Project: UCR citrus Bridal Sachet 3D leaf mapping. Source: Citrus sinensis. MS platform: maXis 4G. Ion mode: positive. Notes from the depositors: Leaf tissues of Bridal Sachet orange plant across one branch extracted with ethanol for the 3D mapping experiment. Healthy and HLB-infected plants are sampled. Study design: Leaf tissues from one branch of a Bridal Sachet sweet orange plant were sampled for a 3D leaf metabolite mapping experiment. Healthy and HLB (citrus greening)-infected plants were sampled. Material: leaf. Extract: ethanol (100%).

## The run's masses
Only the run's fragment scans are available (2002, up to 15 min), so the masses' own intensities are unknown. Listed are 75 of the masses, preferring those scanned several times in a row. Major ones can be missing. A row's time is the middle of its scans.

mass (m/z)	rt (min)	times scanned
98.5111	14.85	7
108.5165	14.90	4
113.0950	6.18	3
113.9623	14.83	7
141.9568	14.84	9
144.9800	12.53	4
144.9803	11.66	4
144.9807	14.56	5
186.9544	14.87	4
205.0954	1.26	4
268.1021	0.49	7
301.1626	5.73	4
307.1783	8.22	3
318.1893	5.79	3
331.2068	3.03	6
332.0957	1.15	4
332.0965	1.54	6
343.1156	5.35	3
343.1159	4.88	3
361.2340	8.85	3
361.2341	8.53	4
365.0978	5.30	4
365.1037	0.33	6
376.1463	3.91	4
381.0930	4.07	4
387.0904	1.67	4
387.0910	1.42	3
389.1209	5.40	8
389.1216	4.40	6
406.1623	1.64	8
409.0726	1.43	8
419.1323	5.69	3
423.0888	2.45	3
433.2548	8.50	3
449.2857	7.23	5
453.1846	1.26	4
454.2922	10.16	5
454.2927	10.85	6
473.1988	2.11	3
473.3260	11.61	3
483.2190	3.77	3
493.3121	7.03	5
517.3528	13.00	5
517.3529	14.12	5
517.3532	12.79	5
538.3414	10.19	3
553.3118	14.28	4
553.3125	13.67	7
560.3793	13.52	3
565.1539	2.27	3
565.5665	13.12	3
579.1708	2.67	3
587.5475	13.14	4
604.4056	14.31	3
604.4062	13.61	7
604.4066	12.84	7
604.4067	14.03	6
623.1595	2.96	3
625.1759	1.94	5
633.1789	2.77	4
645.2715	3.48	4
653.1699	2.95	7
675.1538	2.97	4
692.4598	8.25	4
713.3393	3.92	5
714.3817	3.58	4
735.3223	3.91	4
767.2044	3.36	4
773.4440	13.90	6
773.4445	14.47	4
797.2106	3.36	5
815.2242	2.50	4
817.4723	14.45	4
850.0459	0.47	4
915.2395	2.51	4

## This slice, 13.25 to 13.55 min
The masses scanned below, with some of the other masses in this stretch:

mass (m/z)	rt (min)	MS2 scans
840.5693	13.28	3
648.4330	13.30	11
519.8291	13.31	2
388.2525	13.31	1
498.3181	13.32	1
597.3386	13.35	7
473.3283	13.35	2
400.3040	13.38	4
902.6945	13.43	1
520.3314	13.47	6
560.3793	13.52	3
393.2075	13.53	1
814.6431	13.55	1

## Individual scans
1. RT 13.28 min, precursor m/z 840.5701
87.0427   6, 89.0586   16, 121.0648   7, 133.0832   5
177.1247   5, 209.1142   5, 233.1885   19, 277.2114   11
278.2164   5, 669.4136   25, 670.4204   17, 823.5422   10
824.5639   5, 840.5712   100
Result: Composition C42H82NO15+; not identified further. This scan alone may not settle the call.

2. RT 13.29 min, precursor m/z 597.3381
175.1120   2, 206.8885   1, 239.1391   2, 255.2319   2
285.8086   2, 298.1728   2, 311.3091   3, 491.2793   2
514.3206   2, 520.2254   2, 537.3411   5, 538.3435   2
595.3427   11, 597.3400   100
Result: Composition C30H54KO9+; not identified further. This ion alone may not settle the call.

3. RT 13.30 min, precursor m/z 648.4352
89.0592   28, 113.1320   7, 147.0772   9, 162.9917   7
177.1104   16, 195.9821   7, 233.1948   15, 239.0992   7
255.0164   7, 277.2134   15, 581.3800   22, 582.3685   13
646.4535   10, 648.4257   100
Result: Tentative composition C33H62NO11+. The call may need more than this one scan.
Fragment ions:
89.0592 C4H9O2+
113.1320 C8H17+
177.1104 C8H17O4+
277.2134 C18H29O2+
648.4257 precursor

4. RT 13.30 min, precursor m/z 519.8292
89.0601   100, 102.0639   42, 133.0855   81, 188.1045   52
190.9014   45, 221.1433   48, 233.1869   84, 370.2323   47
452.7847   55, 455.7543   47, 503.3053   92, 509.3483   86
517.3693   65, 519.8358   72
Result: Fragments with one fitting formula: 89.0601 C4H9O2+.

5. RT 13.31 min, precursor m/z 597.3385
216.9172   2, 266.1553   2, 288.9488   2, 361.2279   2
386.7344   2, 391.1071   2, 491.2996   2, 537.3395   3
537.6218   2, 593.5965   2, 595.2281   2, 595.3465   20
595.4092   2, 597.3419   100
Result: Composition C30H54KO9+; not identified further. This ion alone may not settle the call.

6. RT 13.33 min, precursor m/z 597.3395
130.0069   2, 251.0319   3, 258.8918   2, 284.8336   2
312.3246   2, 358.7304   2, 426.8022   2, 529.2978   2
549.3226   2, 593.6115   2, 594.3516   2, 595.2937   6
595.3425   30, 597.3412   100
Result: Composition C30H54KO9+; not identified further. This ion alone may not settle the call.

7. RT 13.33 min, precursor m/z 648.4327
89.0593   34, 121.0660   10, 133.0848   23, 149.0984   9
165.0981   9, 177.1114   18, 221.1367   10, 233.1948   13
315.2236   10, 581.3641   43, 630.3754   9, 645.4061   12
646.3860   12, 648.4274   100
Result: Tentative composition C33H62NO11+. The call may need more than this one scan.
Fragment ions:
89.0593 C4H9O2+
133.0848 C6H13O3+
177.1114 C8H17O4+
221.1367 C10H21O5+
581.3641 C32H53O9+
648.4274 precursor

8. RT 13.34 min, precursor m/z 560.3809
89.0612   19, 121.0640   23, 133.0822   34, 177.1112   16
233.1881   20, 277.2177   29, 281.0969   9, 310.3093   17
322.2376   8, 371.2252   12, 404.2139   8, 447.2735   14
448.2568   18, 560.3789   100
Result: Tentative composition C29H54NO9+. The call may need more than this one scan.
Fragment ions:
121.0640 C8H9O+
177.1112 C8H17O4+
233.1881 C16H25O+
277.2177 C18H29O2+
310.3093 C20H40NO+
322.2376 C19H32NO3+
371.2252 C16H35O9+ loss of C13H19N
447.2735 C26H39O6+
448.2568 C21H38NO9+ loss of C8H16
560.3789 precursor

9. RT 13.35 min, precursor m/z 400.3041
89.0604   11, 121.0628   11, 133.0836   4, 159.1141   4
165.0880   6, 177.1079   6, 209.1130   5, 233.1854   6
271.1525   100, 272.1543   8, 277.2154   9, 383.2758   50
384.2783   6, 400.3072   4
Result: Tentatively Triton X-45(n=4), CC(C)(C)CC(C)(C)c1ccc(OCCOCCOCCOCCO)cc1 (C22H38O5, [M+NH4]+). Class: Benzene and substituted derivatives. This scan alone may not settle the call.
Ranked candidates for C22H38O5 [M+NH4]+:
Triton X-45(n=4), CC(C)(C)CC(C)(C)c1ccc(OCCOCCOCCOCCO)cc1: 0.52
not listed: 0.48
Fragment ions:
121.0628 C8H9O+
271.1525 C14H23O5+ loss of C8H19N
383.2758 C22H39O5+ loss of NH3
400.3072 precursor

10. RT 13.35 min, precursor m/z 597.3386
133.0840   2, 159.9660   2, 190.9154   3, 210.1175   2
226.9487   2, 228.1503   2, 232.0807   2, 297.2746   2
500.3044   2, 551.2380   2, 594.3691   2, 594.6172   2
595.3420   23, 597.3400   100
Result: Composition C30H54KO9+; not identified further. This ion alone may not settle the call.

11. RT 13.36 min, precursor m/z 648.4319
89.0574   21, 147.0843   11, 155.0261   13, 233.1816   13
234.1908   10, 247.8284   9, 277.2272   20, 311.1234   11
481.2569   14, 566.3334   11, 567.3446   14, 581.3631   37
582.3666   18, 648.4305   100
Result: Tentative composition C33H62NO11+. The call may need more than this one scan.

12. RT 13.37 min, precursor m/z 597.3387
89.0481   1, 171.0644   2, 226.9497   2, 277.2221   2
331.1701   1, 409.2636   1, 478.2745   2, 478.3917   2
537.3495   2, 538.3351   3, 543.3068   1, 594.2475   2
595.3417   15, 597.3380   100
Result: Composition C30H54KO9+; not identified further. This ion alone may not settle the call.

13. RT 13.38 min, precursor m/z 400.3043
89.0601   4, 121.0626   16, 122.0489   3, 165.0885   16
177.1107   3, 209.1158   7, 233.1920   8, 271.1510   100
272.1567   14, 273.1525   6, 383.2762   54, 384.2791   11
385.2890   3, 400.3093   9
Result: Tentatively Triton X-45(n=4), CC(C)(C)CC(C)(C)c1ccc(OCCOCCOCCOCCO)cc1 (C22H38O5, [M+NH4]+). Class: Benzene and substituted derivatives. This scan alone may not settle the call.
Ranked candidates for C22H38O5 [M+NH4]+:
Triton X-45(n=4), CC(C)(C)CC(C)(C)c1ccc(OCCOCCOCCOCCO)cc1: 0.52
not listed: 0.48
Fragment ions:
209.1158 C12H17O3+
271.1510 C14H23O5+ loss of C8H19N
383.2762 C22H39O5+ loss of NH3

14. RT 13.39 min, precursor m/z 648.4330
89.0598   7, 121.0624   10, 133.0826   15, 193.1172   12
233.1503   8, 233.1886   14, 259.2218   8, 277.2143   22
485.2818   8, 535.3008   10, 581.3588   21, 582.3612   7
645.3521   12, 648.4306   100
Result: Tentative composition C33H62NO11+. The call may need more than this one scan.

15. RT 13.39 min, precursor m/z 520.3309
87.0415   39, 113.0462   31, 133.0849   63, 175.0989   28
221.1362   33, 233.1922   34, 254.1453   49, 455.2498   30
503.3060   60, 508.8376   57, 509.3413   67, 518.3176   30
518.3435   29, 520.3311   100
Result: Tentative composition C22H50NO12+.

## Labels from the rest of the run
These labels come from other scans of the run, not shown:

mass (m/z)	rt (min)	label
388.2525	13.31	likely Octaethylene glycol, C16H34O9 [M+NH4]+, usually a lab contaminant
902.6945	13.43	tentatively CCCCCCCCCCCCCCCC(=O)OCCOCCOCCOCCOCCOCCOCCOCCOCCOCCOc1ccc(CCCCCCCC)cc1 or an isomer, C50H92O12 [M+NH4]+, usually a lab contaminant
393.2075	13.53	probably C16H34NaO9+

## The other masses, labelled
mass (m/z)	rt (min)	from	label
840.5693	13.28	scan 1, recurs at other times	probably C42H82NO15+ (perhaps background, or a peak's tail)
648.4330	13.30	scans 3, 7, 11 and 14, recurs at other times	tentatively C33H62NO11+ (perhaps background, or a peak's tail)
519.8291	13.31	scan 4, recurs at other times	no label (perhaps background, or a peak's tail)
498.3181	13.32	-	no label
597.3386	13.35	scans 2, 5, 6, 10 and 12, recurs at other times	probably C30H54KO9+ (perhaps background, or a peak's tail)
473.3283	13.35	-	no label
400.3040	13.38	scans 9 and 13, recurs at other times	tentatively Triton X-45(n=4), C22H38O5 [M+NH4]+, usually a lab contaminant (perhaps background, or a peak's tail)
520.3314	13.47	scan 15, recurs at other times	tentatively C22H50NO12+ (perhaps background, or a peak's tail)
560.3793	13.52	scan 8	tentatively C29H54NO9+
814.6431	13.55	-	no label